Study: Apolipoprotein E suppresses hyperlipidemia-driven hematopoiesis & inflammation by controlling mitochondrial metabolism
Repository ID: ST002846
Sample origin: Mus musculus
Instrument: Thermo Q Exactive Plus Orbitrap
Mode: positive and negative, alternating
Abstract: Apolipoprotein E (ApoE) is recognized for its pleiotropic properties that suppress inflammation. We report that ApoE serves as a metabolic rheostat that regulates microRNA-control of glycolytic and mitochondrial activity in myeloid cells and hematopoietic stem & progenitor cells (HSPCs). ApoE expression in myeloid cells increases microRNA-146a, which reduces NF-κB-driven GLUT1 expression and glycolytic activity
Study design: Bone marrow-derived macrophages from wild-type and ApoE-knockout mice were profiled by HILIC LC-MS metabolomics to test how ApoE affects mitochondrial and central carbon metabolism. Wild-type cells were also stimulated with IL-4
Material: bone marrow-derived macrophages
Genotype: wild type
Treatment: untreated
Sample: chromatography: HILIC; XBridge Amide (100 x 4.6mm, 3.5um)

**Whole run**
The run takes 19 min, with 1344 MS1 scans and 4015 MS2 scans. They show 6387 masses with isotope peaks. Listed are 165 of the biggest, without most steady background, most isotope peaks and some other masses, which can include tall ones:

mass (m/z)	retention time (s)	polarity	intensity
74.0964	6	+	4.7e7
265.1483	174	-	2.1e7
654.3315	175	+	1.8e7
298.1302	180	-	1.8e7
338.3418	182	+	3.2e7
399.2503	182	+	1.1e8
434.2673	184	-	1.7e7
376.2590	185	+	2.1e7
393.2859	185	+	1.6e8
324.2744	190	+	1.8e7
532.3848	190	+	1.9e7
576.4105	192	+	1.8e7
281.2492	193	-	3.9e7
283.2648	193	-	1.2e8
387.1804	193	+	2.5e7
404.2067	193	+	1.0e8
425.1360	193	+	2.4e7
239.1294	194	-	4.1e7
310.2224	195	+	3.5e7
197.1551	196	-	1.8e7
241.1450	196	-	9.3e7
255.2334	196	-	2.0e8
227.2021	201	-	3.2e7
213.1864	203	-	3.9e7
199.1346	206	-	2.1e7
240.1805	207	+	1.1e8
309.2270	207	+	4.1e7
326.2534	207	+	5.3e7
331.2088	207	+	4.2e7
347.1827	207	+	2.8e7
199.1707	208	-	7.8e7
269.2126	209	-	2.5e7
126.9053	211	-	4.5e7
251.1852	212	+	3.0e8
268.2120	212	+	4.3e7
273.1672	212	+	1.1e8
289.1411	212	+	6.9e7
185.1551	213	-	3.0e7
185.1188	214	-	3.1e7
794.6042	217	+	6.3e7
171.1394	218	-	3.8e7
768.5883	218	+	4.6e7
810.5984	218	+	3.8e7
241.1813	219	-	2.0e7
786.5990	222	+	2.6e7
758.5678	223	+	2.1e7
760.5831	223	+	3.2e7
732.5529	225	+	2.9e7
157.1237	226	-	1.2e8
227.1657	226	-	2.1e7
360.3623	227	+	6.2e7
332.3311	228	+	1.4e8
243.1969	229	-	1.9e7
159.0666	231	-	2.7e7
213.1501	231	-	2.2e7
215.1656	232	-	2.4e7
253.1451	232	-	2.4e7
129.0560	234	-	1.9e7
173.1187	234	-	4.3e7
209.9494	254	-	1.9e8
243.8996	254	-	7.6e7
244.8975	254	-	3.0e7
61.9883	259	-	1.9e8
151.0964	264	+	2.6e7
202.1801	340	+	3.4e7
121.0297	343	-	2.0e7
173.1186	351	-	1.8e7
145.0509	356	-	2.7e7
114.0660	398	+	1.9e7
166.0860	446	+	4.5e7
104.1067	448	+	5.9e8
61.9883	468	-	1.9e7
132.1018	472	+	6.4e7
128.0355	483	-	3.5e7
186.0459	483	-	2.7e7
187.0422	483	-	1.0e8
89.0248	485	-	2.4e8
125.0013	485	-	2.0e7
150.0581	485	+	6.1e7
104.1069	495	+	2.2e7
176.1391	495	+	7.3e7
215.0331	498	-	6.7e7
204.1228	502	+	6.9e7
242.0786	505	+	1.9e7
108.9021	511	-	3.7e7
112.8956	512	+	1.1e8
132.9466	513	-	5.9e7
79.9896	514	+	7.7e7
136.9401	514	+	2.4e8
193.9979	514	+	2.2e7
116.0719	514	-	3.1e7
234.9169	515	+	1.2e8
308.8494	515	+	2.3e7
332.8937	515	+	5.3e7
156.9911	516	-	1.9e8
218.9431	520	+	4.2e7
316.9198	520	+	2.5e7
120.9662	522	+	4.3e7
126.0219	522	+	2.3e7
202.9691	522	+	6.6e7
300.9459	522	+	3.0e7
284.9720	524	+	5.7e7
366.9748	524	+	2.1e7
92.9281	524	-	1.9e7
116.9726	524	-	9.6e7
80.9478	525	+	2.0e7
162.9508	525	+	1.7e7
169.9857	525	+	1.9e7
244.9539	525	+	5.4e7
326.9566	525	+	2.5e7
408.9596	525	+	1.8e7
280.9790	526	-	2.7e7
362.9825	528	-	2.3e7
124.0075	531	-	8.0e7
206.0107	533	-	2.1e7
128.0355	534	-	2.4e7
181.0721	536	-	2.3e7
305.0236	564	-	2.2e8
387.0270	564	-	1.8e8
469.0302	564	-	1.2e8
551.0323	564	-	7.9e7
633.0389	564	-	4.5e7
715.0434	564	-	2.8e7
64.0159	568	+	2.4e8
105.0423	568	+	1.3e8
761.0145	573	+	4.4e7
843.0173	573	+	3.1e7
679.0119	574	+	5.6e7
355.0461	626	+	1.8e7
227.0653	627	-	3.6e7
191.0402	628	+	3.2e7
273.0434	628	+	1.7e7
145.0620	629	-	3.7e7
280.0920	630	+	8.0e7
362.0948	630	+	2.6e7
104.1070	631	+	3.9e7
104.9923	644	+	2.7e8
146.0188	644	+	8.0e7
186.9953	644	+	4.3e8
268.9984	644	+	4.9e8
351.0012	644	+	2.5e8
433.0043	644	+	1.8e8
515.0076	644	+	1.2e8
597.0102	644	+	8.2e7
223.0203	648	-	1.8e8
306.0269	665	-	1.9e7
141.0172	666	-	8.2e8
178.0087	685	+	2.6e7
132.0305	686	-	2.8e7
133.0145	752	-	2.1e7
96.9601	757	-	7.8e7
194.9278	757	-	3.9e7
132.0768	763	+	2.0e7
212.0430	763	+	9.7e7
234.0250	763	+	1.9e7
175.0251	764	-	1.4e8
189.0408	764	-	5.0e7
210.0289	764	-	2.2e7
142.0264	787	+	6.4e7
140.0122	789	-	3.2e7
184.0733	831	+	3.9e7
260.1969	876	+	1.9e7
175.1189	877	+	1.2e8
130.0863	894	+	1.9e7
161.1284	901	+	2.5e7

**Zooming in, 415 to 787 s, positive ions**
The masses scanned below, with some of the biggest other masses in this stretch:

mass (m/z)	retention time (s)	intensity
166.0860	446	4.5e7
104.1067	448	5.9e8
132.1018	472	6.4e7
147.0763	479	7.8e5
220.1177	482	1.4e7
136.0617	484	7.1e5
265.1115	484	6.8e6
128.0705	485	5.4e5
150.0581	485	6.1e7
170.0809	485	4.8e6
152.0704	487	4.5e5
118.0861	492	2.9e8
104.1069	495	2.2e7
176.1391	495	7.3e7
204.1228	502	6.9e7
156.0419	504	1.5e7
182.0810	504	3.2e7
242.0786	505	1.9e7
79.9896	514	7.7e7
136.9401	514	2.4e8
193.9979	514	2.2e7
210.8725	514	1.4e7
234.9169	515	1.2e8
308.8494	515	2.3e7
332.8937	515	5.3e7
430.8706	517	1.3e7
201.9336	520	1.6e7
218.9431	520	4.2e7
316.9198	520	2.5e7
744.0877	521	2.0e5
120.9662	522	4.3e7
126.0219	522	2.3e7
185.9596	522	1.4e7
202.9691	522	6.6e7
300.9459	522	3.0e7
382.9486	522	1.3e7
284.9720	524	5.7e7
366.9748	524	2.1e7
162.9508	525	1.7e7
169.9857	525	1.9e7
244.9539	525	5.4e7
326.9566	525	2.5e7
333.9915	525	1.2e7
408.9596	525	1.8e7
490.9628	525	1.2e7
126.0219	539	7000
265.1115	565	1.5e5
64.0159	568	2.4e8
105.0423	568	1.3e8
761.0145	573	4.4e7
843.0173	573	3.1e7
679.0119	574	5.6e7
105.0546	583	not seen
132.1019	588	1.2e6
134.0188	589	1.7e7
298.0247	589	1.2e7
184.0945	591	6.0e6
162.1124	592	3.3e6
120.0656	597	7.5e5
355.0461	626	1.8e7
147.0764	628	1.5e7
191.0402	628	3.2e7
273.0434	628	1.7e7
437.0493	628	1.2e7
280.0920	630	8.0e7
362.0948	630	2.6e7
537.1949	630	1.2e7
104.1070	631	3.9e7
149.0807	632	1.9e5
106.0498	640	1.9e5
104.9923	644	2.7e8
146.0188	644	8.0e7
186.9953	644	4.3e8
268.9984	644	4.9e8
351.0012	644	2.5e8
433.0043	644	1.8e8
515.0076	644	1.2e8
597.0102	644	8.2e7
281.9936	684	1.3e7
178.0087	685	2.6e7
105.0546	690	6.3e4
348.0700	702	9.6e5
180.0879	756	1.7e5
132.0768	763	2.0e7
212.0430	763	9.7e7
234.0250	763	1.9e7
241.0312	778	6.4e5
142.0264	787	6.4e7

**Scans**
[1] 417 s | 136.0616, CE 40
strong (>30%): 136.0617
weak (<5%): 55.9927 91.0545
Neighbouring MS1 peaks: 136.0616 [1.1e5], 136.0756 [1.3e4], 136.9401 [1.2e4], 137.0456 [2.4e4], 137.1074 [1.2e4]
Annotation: Composition C5H6N5+; not identified further. This scan alone may not settle the call.

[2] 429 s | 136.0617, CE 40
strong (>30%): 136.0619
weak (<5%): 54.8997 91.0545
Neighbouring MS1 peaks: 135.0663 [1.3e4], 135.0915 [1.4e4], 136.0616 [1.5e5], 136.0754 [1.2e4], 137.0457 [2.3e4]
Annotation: Composition C5H6N5+; not identified further. This scan alone may not settle the call.

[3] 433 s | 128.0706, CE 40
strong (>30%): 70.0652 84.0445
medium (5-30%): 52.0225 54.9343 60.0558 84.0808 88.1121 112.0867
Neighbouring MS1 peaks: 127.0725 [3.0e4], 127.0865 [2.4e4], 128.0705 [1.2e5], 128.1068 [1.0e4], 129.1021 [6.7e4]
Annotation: Best ion formula, uncertain: C6H10NO2+.
Annotated peaks:
- m/z 70.0652 C4H8N+ loss of C2H2O2
- m/z 84.0445 C4H6NO+ loss of C2H4O
- m/z 84.0808 C5H10N+ loss of CO2

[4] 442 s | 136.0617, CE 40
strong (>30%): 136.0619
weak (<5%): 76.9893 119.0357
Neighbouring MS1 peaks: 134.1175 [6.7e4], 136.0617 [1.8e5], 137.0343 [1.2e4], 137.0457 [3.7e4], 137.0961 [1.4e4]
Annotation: Best ion formula, uncertain: C5H6N5+. This scan alone may not settle the call.
Annotated peaks:
- m/z 119.0357 C5H3N4+ loss of NH3
- m/z 136.0619 C5H6N5+ (precursor)

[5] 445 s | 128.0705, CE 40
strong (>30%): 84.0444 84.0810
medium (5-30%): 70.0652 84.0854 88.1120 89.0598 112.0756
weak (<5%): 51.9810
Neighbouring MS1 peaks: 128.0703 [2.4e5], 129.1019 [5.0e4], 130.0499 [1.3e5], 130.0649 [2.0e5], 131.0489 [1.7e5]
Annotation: Composition C6H10NO2+; not identified further.
Annotated peaks:
- m/z 70.0652 C4H8N+ loss of C2H2O2
- m/z 84.0444 C4H6NO+ loss of C2H4O
- m/z 84.0810 C5H10N+ loss of CO2
- m/z 89.0598 C4H9O2+ loss of C2HN

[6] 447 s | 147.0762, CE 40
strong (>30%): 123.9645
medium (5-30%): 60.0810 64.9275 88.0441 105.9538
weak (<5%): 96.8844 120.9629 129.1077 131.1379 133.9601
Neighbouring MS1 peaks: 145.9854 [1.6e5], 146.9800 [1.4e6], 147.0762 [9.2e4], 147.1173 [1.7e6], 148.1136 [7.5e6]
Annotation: Composition C5H11N2O3+; not identified further. The spectrum may be mixed.

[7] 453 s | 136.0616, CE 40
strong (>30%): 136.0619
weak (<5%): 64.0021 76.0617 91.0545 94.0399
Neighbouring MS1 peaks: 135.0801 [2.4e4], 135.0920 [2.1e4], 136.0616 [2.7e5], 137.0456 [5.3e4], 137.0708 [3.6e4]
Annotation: Best ion formula, uncertain: C5H6N5+.

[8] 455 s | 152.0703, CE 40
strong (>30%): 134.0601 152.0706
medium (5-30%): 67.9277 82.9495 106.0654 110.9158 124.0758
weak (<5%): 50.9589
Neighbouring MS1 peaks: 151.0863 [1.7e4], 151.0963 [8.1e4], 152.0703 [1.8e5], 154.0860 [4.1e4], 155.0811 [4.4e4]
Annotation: Composition C8H10NO2+; not identified further.
Annotated peaks:
- m/z 106.0654 C7H8N+ loss of CH2O2
- m/z 124.0758 C7H10NO+ loss of CO
- m/z 134.0601 C8H8NO+ loss of H2O
- m/z 152.0706 C8H10NO2+ (precursor)

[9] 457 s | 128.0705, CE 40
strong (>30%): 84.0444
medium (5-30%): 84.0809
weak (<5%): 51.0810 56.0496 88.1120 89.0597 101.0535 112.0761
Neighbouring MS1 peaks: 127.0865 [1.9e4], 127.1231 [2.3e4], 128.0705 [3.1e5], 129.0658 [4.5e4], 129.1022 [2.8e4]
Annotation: Composition C6H10NO2+; not identified further.
Annotated peaks:
- m/z 84.0444 C4H6NO+ loss of C2H4O
- m/z 84.0809 C5H10N+ loss of CO2

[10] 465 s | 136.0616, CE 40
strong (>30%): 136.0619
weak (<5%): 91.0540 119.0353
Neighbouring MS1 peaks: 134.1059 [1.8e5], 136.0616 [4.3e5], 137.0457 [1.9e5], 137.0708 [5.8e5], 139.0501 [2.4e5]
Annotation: Composition C5H6N5+; not identified further.
Annotated peaks:
- m/z 119.0353 C5H3N4+ loss of NH3
- m/z 136.0619 C5H6N5+ (precursor)

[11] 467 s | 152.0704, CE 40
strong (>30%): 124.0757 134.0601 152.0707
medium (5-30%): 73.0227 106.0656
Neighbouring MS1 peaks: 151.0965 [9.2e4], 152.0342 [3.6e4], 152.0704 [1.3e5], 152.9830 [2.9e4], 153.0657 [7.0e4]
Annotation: Composition C8H10NO2+; not identified further.
Annotated peaks:
- m/z 106.0656 C7H8N+ loss of CH2O2
- m/z 124.0757 C7H10NO+ loss of CO
- m/z 134.0601 C8H8NO+ loss of H2O
- m/z 152.0707 C8H10NO2+ (precursor)

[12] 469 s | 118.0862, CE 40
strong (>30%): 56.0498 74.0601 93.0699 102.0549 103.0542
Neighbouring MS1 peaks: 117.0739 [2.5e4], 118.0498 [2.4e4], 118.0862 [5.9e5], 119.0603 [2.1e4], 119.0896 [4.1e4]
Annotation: Composition C5H12NO2+; not identified further.
Annotated peaks:
- m/z 56.0498 C3H6N+ loss of C2H6O2
- m/z 74.0601 C3H8NO+ loss of C2H4O
- m/z 102.0549 C4H8NO2+ loss of CH4

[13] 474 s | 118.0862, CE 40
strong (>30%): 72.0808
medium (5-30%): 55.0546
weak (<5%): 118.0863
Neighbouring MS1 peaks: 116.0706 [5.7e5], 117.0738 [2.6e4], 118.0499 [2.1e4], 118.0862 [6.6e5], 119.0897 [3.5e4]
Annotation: Composition C5H12NO2+; not identified further. Class: Carboxylic acids and derivatives.
Annotated peaks:
- m/z 55.0546 C4H7+ loss of CH5NO2
- m/z 72.0808 C4H10N+ loss of CH2O2
- m/z 118.0863 C5H12NO2+ (precursor)

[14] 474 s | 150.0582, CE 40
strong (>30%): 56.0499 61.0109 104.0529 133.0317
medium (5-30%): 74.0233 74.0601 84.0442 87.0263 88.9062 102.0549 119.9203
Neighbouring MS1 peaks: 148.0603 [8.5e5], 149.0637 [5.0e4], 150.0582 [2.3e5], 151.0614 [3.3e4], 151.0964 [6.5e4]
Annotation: Methionine, C5H11NO2S, [M+H]+, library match (level 2). SMILES OC(=O)C(N)CCSC. (Organic acids and derivatives > Carboxylic acids and derivatives).
Annotated peaks:
- m/z 56.0499 C3H6N+ loss of C2H6O2S
- m/z 61.0109 C2H5S+ loss of C3H7NO2
- m/z 74.0233 C2H4NO2+ loss of C3H8S
- m/z 74.0601 C3H8NO+ loss of C2H4OS
- m/z 84.0442 C4H6NO+
- m/z 87.0263 C4H7S+ loss of CH5NO2
- m/z 102.0549 C4H8NO2+ loss of CH4S
- m/z 104.0529 C4H10NS+ loss of CH2O2
- m/z 133.0317 C5H9O2S+ loss of NH3

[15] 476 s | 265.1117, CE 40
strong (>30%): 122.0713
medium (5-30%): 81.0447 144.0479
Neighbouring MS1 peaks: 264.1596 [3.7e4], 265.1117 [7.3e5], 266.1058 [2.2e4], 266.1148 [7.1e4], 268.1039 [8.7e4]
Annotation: Composition C12H17N4OS+; not identified further. Class: Diazines.
Annotated peaks:
- m/z 81.0447 C4H5N2+
- m/z 122.0713 C6H8N3+
- m/z 144.0479 C6H10NOS+

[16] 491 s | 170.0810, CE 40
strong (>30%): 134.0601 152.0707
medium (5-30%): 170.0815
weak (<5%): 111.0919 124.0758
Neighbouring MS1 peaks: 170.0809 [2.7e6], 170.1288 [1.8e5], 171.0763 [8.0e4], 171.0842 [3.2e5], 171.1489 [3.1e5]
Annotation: Likely pyridoxine, Cc1ncc(CO)c(CO)c1O or a close isomer (C8H11NO3, [M+H]+). Class: Pyridines and derivatives.
Chance of each structure for C8H11NO3 [M+H]+:
- pyridoxine, Cc1ncc(CO)c(CO)c1O (0.46)
- none of these (0.54)
Annotated peaks:
- m/z 124.0758 C7H10NO+ loss of CH2O2
- m/z 134.0601 C8H8NO+ loss of 2 H2O
- m/z 152.0707 C8H10NO2+ loss of H2O
- m/z 170.0815 C8H12NO3+ (precursor)

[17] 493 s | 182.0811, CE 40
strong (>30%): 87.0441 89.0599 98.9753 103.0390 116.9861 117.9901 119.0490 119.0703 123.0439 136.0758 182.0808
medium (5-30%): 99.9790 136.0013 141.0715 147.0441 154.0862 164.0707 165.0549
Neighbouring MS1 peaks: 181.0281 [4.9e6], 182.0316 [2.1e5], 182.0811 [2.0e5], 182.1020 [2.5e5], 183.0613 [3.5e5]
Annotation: Composition C9H12NO3+; not identified further.
Chance of each structure for C9H11NO3 [M+H]+:
- Tyrosine, NC(Cc1ccc(O)cc1)C(=O)O (0.26)
- o-Tyrosine, NC(Cc1ccccc1O)C(=O)O (0.04)
- none of these (0.70)
Annotated peaks:
- m/z 87.0441 C4H7O2+ loss of C5H5NO
- m/z 89.0599 C4H9O2+ loss of C5H3NO
- m/z 103.0390 C4H7O3+ loss of C5H5N
- m/z 119.0490 C8H7O+ loss of CH5NO2
- m/z 123.0439 C7H7O2+ loss of C2H5NO
- m/z 136.0758 C8H10NO+ loss of CH2O2
- m/z 147.0441 C9H7O2+ loss of H2O + NH3
- m/z 154.0862 C8H12NO2+ loss of CO
- m/z 164.0707 C9H10NO2+ loss of H2O
- m/z 165.0549 C9H9O3+ loss of NH3
- m/z 182.0808 C9H12NO3+ (precursor)

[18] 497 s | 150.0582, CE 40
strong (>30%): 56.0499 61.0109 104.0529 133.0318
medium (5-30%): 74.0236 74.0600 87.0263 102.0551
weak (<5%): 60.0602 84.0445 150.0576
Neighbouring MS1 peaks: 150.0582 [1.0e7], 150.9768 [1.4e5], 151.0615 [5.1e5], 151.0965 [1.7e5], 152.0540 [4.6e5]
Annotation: Level 2: Methionine | C5H11NO2S | [M+H]+ | CSCCC(N)C(=O)O No standard was run, so an isomer is possible. Compound class: Carboxylic acids and derivatives.
Annotated peaks:
- m/z 56.0499 C3H6N+ loss of C2H6O2S
- m/z 61.0109 C2H5S+ loss of C3H7NO2
- m/z 74.0236 C2H4NO2+ loss of C3H8S
- m/z 74.0600 C3H8NO+ loss of C2H4OS
- m/z 84.0445 C4H6NO+
- m/z 87.0263 C4H7S+ loss of CH5NO2
- m/z 102.0551 C4H8NO2+ loss of CH4S
- m/z 104.0529 C4H10NS+ loss of CH2O2
- m/z 133.0318 C5H9O2S+ loss of NH3
- m/z 150.0576 C5H12NO2S+ (precursor)

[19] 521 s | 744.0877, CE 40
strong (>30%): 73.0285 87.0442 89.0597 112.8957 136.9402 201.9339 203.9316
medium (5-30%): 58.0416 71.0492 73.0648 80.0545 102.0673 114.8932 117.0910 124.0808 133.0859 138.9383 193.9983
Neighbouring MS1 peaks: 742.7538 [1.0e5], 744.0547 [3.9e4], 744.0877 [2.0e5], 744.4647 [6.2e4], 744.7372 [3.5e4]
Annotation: By mass alone: 89.0597 C4H9O2+, 87.0442 C4H7O2+, 73.0285 C3H5O2+, 71.0492 C4H7O+. Possible markers: 89.0597 (polyethylene glycol unit). No confident formula. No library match.

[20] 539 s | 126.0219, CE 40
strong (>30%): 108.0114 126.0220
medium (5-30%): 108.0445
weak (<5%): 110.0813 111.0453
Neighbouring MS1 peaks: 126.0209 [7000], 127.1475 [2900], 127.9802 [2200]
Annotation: C2H7NO3S, seen as [M+H]+; assigned to Taurine, NCCS(=O)(=O)O. Class: Organic sulfonic acids and derivatives.
Chance of each structure for C2H7NO3S [M+H]+:
- Taurine, NCCS(=O)(=O)O (0.92)
- none of these (0.08)
Annotated peaks:
- m/z 108.0114 C2H6NO2S+ loss of H2O
- m/z 126.0220 C2H8NO3S+ (precursor)

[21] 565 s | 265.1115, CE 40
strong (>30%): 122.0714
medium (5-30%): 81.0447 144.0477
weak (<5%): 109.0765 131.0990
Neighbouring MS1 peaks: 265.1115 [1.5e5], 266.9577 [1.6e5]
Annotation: Composition C12H17N4OS+; not identified further. Class: Diazines.
Annotated peaks:
- m/z 81.0447 C4H5N2+
- m/z 109.0765 C6H9N2+
- m/z 122.0714 C6H8N3+
- m/z 144.0477 C6H10NOS+

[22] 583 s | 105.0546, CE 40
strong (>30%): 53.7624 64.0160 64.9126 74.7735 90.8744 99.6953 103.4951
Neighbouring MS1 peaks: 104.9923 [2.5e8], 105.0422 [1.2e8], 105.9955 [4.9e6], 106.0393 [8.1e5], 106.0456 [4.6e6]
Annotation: Likely formula C4H8O3 ([M+H]+, ion C4H9O3+). Much of the strong signal is not assigned to this ion.

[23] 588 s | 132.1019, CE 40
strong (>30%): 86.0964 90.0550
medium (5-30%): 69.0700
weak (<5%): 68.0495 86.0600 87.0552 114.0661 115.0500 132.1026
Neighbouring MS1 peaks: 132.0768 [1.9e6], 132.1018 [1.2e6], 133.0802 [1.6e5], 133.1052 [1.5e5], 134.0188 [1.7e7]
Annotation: Likely formula C6H13NO2 ([M+H]+, ion C6H14NO2+). Class: Carboxylic acids and derivatives.
Chance of each structure for C6H13NO2 [M+H]+:
- Leucine, CC(C)CC(N)C(=O)O (0.27)
- Isoleucine, CCC(C)C(N)C(=O)O (0.06)
- none of these (0.67)
Annotated peaks:
- m/z 69.0700 C5H9+ loss of CH5NO2
- m/z 86.0964 C5H12N+ loss of CH2O2
- m/z 90.0550 C3H8NO2+ loss of C3H6
- m/z 132.1026 C6H14NO2+ (precursor)

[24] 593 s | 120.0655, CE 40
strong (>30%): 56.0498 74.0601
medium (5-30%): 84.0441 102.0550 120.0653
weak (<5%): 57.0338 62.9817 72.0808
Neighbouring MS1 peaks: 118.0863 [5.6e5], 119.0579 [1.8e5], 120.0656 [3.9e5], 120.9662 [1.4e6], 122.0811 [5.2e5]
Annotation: Likely formula C4H9NO3 ([M+H]+, ion C4H10NO3+). Class: Carboxylic acids and derivatives.
Annotated peaks:
- m/z 56.0498 C3H6N+ loss of CH2O2 + H2O
- m/z 74.0601 C3H8NO+ loss of CH2O2
- m/z 84.0441 C4H6NO+ loss of 2 H2O
- m/z 102.0550 C4H8NO2+ loss of H2O
- m/z 120.0653 C4H10NO3+ (precursor)

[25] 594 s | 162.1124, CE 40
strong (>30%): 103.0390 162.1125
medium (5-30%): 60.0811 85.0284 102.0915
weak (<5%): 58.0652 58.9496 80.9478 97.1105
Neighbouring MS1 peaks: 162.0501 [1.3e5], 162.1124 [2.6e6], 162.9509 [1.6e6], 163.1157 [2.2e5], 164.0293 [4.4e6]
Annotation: Composition C7H16NO3+; not identified further.
Annotated peaks:
- m/z 60.0811 C3H10N+
- m/z 85.0284 C4H5O2+
- m/z 102.0915 C5H12NO+ loss of C2H4O2
- m/z 103.0390 C4H7O3+ loss of C3H9N
- m/z 162.1125 C7H16NO3+ (precursor)

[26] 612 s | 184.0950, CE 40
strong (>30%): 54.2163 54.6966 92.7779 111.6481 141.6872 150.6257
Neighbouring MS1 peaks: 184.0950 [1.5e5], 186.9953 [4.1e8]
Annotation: Best ion formula, uncertain: C7H15NNaO3+. Another ion of the same compound would help confirm this. Much of the strong signal is not assigned to this ion.

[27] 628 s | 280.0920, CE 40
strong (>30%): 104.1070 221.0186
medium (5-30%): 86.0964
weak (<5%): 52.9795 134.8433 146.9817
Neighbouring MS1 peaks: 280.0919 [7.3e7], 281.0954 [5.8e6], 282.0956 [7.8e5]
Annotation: C8H20NO6P, seen as [M+Na]+; assigned to Glycero-3-phosphocholine, C[N+](C)(C)CCOP(=O)([O-])OCC(O)CO. Class: Glycerophospholipids.
Chance of each structure for C8H20NO6P [M+Na]+:
- Glycero-3-phosphocholine, C[N+](C)(C)CCOP(=O)([O-])OCC(O)CO (0.98)
- none of these (0.02)
Annotated peaks:
- m/z 86.0964 C5H12N+
- m/z 104.1070 C5H14NO+ choline
- m/z 221.0186 C5H11NaO6P+ from *CCOP(=O)([O-])OCC(O)CO

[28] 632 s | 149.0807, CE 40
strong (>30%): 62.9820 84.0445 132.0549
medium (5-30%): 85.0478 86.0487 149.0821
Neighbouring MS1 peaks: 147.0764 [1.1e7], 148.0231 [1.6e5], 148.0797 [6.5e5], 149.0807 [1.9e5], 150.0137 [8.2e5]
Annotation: Mass differences fit NH3 to 132.0549. By mass alone: 84.0445 C4H6NO+. Possible markers: 84.0445 (glutamate or glutamine fragment). No confident formula. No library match.

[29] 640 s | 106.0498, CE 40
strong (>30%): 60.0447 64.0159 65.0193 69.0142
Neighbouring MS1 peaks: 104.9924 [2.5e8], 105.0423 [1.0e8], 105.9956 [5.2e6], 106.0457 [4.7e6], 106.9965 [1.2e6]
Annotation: Composition C3H8NO3+; not identified further.
Annotated peaks:
- m/z 60.0447 C2H6NO+ loss of CH2O2

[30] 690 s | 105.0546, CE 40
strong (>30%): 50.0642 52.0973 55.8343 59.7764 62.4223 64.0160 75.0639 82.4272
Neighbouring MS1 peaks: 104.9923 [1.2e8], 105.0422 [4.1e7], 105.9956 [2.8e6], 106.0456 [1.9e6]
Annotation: Composition C4H9O3+; not identified further. Much of the strong signal is not assigned to this ion. The spectrum may be mixed.

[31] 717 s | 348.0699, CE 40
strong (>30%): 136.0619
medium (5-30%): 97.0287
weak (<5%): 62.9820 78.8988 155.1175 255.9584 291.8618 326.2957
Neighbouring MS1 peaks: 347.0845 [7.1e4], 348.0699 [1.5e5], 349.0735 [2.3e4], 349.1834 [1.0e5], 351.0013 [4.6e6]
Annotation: [M+H]+ of C10H14N5O7P: 3'-AMP, Nc1ncnc2c1ncn2C1OC(CO)C(OP(=O)(O)O)C1O, or an isomer much like it. Class: Purine nucleotides.
Annotated peaks:
- m/z 97.0287 C5H5O2+
- m/z 136.0619 C5H6N5+

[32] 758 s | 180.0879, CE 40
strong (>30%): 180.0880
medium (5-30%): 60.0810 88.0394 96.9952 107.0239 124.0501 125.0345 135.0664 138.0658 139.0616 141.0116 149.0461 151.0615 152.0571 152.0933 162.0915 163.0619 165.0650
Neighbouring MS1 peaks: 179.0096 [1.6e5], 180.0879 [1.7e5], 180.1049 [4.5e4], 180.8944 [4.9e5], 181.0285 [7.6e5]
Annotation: Composition C7H10N5O+; not identified further.
Annotated peaks:
- m/z 107.0239 C5H3N2O+ loss of C2H7N3
- m/z 124.0501 C5H6N3O+ loss of C2H4N2
- m/z 135.0664 C6H7N4+ loss of CH3NO
- m/z 138.0658 C6H8N3O+ loss of CH2N2
- m/z 139.0616 C5H7N4O+ loss of C2H3N
- m/z 149.0461 C6H5N4O+ loss of CH5N
- m/z 151.0615 C6H7N4O+ loss of CH3N
- m/z 152.0571 C5H6N5O+ loss of C2H4
- m/z 152.0933 C6H10N5+ loss of CO
- m/z 163.0619 C7H7N4O+ loss of NH3
- m/z 165.0650 C6H7N5O+•
- m/z 180.0880 C7H10N5O+ (precursor)

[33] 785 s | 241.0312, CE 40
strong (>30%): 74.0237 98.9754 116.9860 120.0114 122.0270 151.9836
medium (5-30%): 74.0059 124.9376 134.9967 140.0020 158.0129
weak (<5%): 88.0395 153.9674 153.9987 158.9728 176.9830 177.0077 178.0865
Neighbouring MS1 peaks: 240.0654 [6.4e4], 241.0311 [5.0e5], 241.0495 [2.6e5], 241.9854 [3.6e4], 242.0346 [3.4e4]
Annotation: C6H12N2O4S2, seen as [M+H]+; assigned to Cystine, NC(CSSCC(N)C(=O)O)C(=O)O. Class: Carboxylic acids and derivatives.
Chance of each structure for C6H12N2O4S2 [M+H]+:
- Cystine, NC(CSSCC(N)C(=O)O)C(=O)O (0.95)
- none of these (0.05)
Annotated peaks:
- m/z 74.0059 C2H4NS+
- m/z 74.0237 C2H4NO2+
- m/z 98.9754 H3O4S+
- m/z 120.0114 C3H6NO2S+
- m/z 122.0270 C3H8NO2S+
- m/z 140.0020 C2H6NO4S+
- m/z 151.9836 C3H6NO2S2+ loss of C3H7NO2

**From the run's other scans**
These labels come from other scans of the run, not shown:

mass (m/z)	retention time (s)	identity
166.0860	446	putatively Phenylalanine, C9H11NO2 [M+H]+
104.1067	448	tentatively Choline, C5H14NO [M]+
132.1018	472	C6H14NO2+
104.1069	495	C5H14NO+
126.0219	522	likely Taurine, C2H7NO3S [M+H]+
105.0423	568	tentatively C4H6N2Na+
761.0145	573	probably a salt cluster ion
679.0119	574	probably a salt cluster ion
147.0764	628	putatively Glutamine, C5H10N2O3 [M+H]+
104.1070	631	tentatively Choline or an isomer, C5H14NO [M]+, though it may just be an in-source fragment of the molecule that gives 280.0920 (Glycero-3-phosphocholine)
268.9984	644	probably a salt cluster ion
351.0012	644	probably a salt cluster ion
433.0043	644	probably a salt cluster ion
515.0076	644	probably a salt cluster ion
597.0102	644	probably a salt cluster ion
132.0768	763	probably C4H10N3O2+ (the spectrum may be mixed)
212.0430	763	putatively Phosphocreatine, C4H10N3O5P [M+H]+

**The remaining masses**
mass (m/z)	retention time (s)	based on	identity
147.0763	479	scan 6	probably C5H11N2O3+ (the spectrum may be mixed)
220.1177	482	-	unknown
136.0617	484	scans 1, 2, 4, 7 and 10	probably C5H6N5+
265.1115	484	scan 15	C12H17N4OS+
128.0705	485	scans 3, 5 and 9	tentatively C6H10NO2+
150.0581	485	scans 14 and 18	putatively Methionine, C5H11NO2S [M+H]+
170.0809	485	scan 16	likely pyridoxine or an isomer, C8H11NO3 [M+H]+
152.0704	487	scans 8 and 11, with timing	probably [M+H-H2O]+ of the molecule that gives 170.0809 (likely pyridoxine or an isomer)
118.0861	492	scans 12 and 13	C5H12NO2+
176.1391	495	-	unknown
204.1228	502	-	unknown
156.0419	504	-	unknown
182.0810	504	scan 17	C9H12NO3+
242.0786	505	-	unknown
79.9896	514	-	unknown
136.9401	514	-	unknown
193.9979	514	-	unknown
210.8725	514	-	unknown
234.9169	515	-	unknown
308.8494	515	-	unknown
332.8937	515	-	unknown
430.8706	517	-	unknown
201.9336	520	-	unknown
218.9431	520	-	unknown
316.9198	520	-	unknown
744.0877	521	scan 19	unknown
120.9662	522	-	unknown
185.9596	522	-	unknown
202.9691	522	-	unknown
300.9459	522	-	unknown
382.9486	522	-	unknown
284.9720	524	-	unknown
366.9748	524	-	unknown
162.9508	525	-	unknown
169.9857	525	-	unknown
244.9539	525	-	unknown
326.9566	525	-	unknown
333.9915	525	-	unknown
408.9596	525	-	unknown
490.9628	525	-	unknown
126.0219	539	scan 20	Taurine, C2H7NO3S [M+H]+
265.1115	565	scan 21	C12H17N4OS+
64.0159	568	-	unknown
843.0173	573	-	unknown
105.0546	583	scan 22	probably C4H8O3 [M+H]+ (the spectrum may be mixed) (not in the survey scan, so doubtful)
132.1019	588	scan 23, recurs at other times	probably C6H13NO2 [M+H]+ (perhaps background, or a peak's tail)
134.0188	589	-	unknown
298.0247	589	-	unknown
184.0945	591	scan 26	tentatively C7H15NNaO3+ (the spectrum may be mixed)
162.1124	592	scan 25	C7H16NO3+
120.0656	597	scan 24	probably C4H9NO3 [M+H]+
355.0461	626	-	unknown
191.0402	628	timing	probably [M+2Na-H]+ of the molecule that gives 147.0764 (putatively Glutamine)
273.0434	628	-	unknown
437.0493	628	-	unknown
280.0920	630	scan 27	Glycero-3-phosphocholine, C8H20NO6P [M+Na]+
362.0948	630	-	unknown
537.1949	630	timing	probably [2M+Na]+ of the molecule that gives 280.0920 (Glycero-3-phosphocholine)
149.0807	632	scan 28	unknown
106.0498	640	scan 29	C3H8NO3+
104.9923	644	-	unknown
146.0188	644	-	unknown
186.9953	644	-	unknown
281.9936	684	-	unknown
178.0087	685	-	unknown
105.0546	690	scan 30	probably C4H9O3+ (the spectrum may be mixed)
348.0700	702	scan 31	3'-AMP or an isomer, C10H14N5O7P [M+H]+
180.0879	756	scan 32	C7H10N5O+
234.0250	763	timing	probably [M+Na]+ of the molecule that gives 212.0430 (putatively Phosphocreatine)
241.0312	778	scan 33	Cystine, C6H12N2O4S2 [M+H]+
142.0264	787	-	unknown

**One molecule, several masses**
- At 485 s, 2 masses probably come from one molecule, likely pyridoxine or an isomer (C8H11NO3): 170.0809 [M+H]+ and 152.0704 [M+H-H2O]+.
- At 628 s, 2 masses probably come from one molecule, putatively Glutamine (C5H10N2O3): 147.0764 [M+H]+ and 191.0402 [M+2Na-H]+.
- At 630 s, 2 masses probably come from one molecule, Glycero-3-phosphocholine (C8H20NO6P): 280.0920 [M+Na]+ and 537.1949 [2M+Na]+.
- At 763 s, 2 masses probably come from one molecule, putatively Phosphocreatine (C4H10N3O5P): 212.0430 [M+H]+ and 234.0250 [M+Na]+.